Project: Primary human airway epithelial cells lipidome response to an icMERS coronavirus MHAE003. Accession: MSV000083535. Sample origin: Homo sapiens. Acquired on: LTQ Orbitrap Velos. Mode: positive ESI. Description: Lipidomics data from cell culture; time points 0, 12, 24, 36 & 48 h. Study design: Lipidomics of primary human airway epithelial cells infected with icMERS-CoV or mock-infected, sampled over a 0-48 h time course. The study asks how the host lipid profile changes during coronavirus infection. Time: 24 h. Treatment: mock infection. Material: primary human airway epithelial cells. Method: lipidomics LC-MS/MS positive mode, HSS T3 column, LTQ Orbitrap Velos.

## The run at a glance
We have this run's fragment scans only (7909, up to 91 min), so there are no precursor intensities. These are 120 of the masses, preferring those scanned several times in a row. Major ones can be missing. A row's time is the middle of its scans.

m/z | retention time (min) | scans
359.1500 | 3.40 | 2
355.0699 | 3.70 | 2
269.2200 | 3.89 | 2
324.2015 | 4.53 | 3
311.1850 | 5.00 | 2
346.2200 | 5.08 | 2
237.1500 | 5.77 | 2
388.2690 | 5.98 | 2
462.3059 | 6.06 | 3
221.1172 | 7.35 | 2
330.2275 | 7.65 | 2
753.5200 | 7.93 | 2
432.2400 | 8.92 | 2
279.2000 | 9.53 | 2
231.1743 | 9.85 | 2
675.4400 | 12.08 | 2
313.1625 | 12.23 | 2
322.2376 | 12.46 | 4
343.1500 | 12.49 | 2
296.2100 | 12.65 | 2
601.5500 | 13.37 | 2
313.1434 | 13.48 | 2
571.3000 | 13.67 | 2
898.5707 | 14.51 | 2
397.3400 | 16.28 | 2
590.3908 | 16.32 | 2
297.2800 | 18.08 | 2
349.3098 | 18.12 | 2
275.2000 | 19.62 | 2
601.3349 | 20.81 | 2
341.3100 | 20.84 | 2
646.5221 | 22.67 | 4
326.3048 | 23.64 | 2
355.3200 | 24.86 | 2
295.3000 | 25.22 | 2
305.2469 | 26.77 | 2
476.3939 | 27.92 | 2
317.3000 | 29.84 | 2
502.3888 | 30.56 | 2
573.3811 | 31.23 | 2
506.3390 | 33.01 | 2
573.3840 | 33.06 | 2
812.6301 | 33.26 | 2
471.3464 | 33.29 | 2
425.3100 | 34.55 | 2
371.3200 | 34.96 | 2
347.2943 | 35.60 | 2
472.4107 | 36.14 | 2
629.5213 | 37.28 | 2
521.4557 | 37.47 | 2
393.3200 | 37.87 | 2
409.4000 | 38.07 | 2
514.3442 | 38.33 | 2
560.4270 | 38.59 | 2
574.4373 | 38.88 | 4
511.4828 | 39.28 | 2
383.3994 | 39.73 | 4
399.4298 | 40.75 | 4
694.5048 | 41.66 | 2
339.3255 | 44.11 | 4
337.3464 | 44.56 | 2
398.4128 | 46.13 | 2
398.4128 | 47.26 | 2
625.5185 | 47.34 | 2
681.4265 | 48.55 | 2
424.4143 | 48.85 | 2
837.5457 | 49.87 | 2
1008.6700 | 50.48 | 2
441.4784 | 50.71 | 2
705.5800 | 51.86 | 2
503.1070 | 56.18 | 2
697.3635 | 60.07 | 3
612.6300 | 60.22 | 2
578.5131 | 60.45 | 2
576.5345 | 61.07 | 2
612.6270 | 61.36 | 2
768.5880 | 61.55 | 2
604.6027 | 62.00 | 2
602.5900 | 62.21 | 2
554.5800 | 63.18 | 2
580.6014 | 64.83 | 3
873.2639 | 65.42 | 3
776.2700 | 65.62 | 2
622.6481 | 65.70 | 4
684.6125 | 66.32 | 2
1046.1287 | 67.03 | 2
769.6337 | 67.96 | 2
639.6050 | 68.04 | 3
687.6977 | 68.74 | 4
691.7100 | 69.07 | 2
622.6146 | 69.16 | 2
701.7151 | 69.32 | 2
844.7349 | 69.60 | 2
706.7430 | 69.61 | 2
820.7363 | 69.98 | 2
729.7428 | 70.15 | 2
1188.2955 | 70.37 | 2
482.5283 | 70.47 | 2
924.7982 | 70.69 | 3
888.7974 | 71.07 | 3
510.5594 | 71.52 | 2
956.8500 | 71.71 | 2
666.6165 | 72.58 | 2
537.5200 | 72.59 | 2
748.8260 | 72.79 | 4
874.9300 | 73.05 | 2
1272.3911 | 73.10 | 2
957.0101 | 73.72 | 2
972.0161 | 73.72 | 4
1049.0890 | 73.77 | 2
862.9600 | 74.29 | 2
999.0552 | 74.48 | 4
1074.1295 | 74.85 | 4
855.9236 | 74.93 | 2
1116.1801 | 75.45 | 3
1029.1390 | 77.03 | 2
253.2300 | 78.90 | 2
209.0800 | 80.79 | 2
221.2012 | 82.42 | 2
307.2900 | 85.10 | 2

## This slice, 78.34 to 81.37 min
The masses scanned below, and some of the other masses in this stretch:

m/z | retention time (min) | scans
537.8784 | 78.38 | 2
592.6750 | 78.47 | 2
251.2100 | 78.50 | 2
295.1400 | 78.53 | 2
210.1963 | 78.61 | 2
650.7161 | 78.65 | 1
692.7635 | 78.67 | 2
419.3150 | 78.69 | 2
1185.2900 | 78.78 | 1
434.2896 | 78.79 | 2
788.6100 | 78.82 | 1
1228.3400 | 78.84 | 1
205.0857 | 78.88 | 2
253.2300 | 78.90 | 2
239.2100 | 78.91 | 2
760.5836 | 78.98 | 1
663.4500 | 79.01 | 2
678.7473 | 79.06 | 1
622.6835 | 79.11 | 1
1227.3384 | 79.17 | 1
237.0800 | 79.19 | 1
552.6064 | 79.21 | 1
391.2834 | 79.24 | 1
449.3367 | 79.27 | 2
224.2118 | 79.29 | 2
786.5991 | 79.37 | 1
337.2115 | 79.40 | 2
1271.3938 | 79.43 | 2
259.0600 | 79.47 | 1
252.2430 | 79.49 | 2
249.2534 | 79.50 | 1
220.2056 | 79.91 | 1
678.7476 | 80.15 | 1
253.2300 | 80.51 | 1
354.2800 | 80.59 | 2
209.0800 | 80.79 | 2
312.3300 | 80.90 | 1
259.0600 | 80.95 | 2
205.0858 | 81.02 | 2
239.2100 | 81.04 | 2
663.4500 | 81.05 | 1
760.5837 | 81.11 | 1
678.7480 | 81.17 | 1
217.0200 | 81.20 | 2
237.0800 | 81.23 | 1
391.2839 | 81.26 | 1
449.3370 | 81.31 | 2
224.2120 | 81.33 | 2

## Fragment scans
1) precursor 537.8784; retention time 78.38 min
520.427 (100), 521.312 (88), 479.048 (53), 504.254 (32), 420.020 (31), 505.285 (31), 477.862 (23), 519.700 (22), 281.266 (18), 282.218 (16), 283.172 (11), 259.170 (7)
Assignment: Reads as inorganic or metal-containing ion. A better scan would help confirm this.

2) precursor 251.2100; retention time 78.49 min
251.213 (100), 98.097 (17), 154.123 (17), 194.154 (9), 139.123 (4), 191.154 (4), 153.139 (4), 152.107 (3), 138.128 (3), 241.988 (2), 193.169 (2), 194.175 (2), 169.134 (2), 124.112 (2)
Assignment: Tentative formulas, best first: C15H27N2O+, score 0.73. If right, neutral C15H26N2O, [M+H]+. Assuming C15H27N2O+: fragment formulas: 194.154 C12H20NO+, 193.169 C12H21N2+, 191.154 C12H19N2+, 169.134 C9H17N2O+, 154.123 C9H16NO+, 153.139 C9H17N2+, 152.107 C9H14NO+, 139.123 C8H15N2+, 138.128 C9H16N+, 124.112 C8H14N+, 98.097 C6H12N+. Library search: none.

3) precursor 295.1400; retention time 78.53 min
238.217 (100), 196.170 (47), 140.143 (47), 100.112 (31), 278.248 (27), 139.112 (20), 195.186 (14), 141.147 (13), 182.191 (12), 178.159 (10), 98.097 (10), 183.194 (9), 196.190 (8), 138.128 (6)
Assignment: Fragments with one fitting formula: 140.143 C9H18N+, 138.128 C9H16N+, 100.112 C6H14N+, 98.097 C6H12N+. Formula: undetermined. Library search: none.

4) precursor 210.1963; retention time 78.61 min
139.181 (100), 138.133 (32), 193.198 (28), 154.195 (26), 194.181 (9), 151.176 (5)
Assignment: Composition C12H24N3+; not identified further. A better scan would help confirm this. Some main peaks are unassigned, so the spectrum may be mixed.

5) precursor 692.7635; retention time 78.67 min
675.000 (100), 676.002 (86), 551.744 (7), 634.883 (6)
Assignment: Reads as inorganic or metal-containing ion. A better scan would help confirm this.

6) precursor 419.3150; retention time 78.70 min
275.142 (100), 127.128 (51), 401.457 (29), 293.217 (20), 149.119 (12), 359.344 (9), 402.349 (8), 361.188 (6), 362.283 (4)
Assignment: Ion formula probably C26H43O4+. A better scan would help confirm this. Some main peaks are unassigned, so the spectrum may be mixed.

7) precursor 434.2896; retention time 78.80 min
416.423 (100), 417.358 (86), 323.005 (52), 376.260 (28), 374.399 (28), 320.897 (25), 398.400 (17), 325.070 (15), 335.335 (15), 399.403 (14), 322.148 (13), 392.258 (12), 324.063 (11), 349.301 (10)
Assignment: Ion formula probably C25H40NO5+. Some main peaks are unassigned, so the spectrum may be mixed.

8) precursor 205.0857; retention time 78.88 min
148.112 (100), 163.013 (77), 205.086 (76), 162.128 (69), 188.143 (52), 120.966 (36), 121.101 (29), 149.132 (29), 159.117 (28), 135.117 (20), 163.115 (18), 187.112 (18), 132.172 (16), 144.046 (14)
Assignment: Ion formula probably C12H13O3+. A better scan would help confirm this.

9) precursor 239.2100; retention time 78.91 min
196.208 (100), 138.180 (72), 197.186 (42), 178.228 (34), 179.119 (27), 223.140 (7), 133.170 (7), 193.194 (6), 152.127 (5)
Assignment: Composition C14H27N2O+; not identified further. A better scan would help confirm this. Some main peaks are unassigned, so the spectrum may be mixed.

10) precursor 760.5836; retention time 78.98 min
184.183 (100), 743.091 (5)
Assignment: Ion formula probably C42H83NO8P+. Class: Glycerophospholipids.

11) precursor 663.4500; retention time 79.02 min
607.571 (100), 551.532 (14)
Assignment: Composition C42H64O4P+; not identified further. A better scan would help confirm this. Some main peaks are unassigned, so the spectrum may be mixed.

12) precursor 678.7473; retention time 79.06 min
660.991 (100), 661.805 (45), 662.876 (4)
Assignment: Reads as inorganic or metal-containing ion. A better scan would help confirm this.

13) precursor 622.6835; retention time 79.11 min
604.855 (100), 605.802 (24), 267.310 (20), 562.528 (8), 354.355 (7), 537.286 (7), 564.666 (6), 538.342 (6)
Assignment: Ion formula probably C42H88NO+. A better scan would help confirm this.

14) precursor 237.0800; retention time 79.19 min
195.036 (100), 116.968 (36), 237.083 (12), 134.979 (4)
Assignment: Reads as inorganic or metal-containing ion.

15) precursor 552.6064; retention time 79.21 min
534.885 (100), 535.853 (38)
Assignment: Ion formula probably C37H78NO+.

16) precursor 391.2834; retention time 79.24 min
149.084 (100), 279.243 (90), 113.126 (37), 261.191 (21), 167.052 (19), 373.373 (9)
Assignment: Ion formula probably C24H39O4+. A better scan would help confirm this. Some main peaks are unassigned, so the spectrum may be mixed.

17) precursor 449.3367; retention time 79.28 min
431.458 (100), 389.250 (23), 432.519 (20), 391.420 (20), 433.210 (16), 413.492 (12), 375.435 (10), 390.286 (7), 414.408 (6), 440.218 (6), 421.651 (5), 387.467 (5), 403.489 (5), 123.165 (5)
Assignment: Ion formula probably C26H45N2O4+. A better scan would help confirm this. Some main peaks are unassigned, so the spectrum may be mixed.

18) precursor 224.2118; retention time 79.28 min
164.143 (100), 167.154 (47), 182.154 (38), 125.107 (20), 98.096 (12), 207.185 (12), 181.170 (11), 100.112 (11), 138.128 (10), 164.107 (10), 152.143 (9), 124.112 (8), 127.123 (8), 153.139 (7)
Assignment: C13H26N3+; most likely C13H25N3 as [M+H]+. No structure assigned.
Assigned peaks: 207.185: C13H23N2+ | 181.170: C11H21N2+ | 167.154: C10H19N2+ | 164.143: C11H18N+ | 153.139: C9H17N2+ | 152.143: C10H18N+ | 138.128: C9H16N+ | 127.123: C7H15N2+ | 125.107: C7H13N2+ | 124.112: C8H14N+ | 100.112: C6H14N+ | 98.096: C6H12N+
Chance of each structure for C13H25N3 [M+H]+: 0.11 CC(C)C1N2CC3(C)CN1CC(C)(C2)C3N | 0.89 other

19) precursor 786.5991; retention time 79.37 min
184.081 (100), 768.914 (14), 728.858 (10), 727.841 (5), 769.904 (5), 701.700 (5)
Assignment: Ion formula probably C44H85NO8P+.

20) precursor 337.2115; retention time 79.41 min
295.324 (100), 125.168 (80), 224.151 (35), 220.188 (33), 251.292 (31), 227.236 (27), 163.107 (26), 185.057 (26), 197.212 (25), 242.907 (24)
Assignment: Ion formula probably C18H29N2O4+. Some main peaks are unassigned, so the spectrum may be mixed.

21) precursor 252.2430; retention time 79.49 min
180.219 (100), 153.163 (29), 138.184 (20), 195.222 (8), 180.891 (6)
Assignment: Composition C15H30N3+; not identified further. A better scan would help confirm this. Some main peaks are unassigned, so the spectrum may be mixed.

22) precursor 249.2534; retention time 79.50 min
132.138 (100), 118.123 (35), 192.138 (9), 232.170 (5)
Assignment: Fragments with one fitting formula: 132.138 C7H18NO+, 118.123 C6H16NO+. Formula: undetermined. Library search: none.

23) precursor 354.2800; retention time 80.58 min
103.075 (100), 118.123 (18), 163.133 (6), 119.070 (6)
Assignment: Fragments with one fitting formula: 163.133 C8H19O3+, 119.070 C5H11O3+, 118.123 C6H16NO+. Formula: undetermined. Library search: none.

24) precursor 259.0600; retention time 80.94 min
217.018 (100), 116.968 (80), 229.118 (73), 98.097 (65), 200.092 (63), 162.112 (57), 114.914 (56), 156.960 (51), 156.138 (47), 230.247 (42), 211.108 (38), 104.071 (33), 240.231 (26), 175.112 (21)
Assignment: Fragments with one fitting formula: 104.071 C4H10NO2+, 98.097 C6H12N+. Formula: undetermined. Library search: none.

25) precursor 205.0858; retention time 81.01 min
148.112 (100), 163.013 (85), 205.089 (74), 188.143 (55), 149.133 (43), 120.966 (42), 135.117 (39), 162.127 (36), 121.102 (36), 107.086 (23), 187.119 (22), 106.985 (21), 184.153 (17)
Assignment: Fragments with one fitting formula: 121.102 C9H13+, 107.086 C8H11+. Formula: undetermined. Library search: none.

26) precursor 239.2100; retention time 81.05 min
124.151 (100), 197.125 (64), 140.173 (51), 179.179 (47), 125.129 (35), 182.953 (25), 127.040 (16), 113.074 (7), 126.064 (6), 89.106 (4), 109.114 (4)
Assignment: Composition C14H27N2O+; not identified further. A better scan would help confirm this. Some main peaks are unassigned, so the spectrum may be mixed.

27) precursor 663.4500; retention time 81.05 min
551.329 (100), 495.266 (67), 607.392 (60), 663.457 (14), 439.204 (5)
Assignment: [M+H]+ of C42H63O4P, probably Tris(2,4-di-tert-butylphenyl)phosphate, CC(C)(C)c1ccc(OP(=O)(Oc2ccc(C(C)(C)C)cc2C(C)(C)C)Oc2ccc(C(C)(C)C)cc2C(C)(C)C)c(C(C)(C)C)c1.
Assigned peaks: 663.457: C42H64O4P+ precursor | 607.392: C38H56O4P+ | 551.329: C34H48O4P+ | 495.266: C30H40O4P+ | 439.204: C26H32O4P+
Chance of each structure for C42H63O4P [M+H]+: 0.80 Tris(2,4-di-tert-butylphenyl)phosphate, CC(C)(C)c1ccc(OP(=O)(Oc2ccc(C(C)(C)C)cc2C(C)(C)C)Oc2ccc(C(C)(C)C)cc2C(C)(C)C)c(C(C)(C)C)c1 | 0.04 tris(3,5-ditert-butylphenyl) phosphate, CC(C)(C)c1cc(OP(=O)(Oc2cc(C(C)(C)C)cc(C(C)(C)C)c2)Oc2cc(C(C)(C)C)cc(C(C)(C)C)c2)cc(C(C)(C)C)c1 | 0.16 other

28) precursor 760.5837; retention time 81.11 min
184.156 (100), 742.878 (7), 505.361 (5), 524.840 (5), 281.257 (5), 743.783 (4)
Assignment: Ion formula probably C42H83NO8P+. A better scan would help confirm this. Some main peaks are unassigned, so the spectrum may be mixed.

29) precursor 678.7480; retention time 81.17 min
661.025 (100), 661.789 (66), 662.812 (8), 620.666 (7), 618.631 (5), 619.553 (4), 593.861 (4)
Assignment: Reads as inorganic or metal-containing ion. A better scan would help confirm this.

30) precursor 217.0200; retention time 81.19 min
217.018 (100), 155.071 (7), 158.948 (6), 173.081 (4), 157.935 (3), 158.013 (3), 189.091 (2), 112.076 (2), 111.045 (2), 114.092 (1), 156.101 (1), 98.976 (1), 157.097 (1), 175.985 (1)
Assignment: Formula: undetermined. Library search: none.

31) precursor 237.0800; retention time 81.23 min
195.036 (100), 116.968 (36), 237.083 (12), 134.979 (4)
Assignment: Reads as inorganic or metal-containing ion.

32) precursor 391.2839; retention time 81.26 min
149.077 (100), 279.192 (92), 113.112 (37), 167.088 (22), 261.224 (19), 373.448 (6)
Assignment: Ion formula probably C24H39O4+. A better scan would help confirm this. Some main peaks are unassigned, so the spectrum may be mixed.

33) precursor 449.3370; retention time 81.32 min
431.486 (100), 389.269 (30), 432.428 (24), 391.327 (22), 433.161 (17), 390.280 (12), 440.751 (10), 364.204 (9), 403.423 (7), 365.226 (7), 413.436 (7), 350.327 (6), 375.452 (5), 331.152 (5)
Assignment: Ion formula probably C26H45N2O4+. A better scan would help confirm this. Some main peaks are unassigned, so the spectrum may be mixed.

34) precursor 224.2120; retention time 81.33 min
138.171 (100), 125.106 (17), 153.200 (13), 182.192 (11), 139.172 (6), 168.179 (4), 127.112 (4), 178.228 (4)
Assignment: Composition C13H26N3+; not identified further. A better scan would help confirm this. Some main peaks are unassigned, so the spectrum may be mixed.

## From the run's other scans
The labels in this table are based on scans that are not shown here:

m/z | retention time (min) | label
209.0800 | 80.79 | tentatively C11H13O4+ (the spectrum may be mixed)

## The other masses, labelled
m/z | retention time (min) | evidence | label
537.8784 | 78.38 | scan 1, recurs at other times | probably an inorganic or metal-containing ion (perhaps background, or a peak's tail)
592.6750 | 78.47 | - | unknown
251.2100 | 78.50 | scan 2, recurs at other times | unknown (perhaps background, or a peak's tail)
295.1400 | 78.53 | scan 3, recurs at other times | unknown (perhaps background, or a peak's tail)
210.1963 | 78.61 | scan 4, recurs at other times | probably C12H24N3+ (the spectrum may be mixed) (perhaps background, or a peak's tail)
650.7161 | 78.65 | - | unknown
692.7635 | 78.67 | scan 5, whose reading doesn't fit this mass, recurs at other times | unknown (perhaps background, or a peak's tail)
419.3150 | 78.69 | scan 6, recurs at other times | tentatively C26H43O4+ (the spectrum may be mixed) (perhaps background, or a peak's tail)
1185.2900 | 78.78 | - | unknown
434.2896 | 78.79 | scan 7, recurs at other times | tentatively C25H40NO5+ (the spectrum may be mixed) (perhaps background, or a peak's tail)
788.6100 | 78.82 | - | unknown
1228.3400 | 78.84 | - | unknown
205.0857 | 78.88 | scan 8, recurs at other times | tentatively C12H13O3+ (perhaps background, or a peak's tail)
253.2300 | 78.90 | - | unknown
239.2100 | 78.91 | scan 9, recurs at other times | probably C14H27N2O+ (the spectrum may be mixed) (perhaps background, or a peak's tail)
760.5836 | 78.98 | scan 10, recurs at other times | tentatively C42H83NO8P+ (perhaps background, or a peak's tail)
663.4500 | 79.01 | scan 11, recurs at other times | probably C42H64O4P+ (the spectrum may be mixed) (perhaps background, or a peak's tail)
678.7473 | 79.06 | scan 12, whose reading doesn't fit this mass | unknown
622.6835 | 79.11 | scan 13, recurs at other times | tentatively C42H88NO+ (perhaps background, or a peak's tail)
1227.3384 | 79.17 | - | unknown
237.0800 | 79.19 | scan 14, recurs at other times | probably an inorganic or metal-containing ion (perhaps background, or a peak's tail)
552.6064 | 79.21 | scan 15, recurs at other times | tentatively C37H78NO+ (perhaps background, or a peak's tail)
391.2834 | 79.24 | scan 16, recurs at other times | tentatively C24H39O4+ (the spectrum may be mixed) (perhaps background, or a peak's tail)
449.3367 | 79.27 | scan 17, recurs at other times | tentatively C26H45N2O4+ (the spectrum may be mixed) (perhaps background, or a peak's tail)
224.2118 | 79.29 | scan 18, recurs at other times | probably C13H25N3 [M+H]+ (perhaps background, or a peak's tail)
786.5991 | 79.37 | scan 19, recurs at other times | tentatively C44H85NO8P+ (perhaps background, or a peak's tail)
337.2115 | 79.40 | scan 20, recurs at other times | tentatively C18H29N2O4+ (the spectrum may be mixed) (perhaps background, or a peak's tail)
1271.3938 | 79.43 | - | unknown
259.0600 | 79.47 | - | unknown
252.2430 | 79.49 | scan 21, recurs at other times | probably C15H30N3+ (the spectrum may be mixed) (perhaps background, or a peak's tail)
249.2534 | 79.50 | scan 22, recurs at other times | unknown (perhaps background, or a peak's tail)
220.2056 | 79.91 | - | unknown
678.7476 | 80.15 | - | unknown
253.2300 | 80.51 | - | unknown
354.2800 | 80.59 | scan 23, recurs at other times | unknown (perhaps background, or a peak's tail)
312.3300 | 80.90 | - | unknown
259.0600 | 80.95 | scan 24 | unknown
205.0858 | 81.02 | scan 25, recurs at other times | unknown (perhaps background, or a peak's tail)
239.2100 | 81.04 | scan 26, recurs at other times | probably C14H27N2O+ (the spectrum may be mixed) (perhaps background, or a peak's tail)
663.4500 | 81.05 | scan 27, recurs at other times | likely Tris(2,4-di-tert-butylphenyl)phosphate, C42H63O4P [M+H]+, usually a lab contaminant (perhaps background, or a peak's tail)
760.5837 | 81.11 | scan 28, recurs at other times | tentatively C42H83NO8P+ (the spectrum may be mixed) (perhaps background, or a peak's tail)
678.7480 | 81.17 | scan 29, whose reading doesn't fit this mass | unknown
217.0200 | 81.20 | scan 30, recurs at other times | unknown (perhaps background, or a peak's tail)
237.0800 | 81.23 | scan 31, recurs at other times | probably an inorganic or metal-containing ion (perhaps background, or a peak's tail)
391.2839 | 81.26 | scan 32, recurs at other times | tentatively C24H39O4+ (the spectrum may be mixed) (perhaps background, or a peak's tail)
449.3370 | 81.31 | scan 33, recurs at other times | tentatively C26H45N2O4+ (the spectrum may be mixed) (perhaps background, or a peak's tail)
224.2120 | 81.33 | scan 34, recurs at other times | probably C13H26N3+ (the spectrum may be mixed) (perhaps background, or a peak's tail)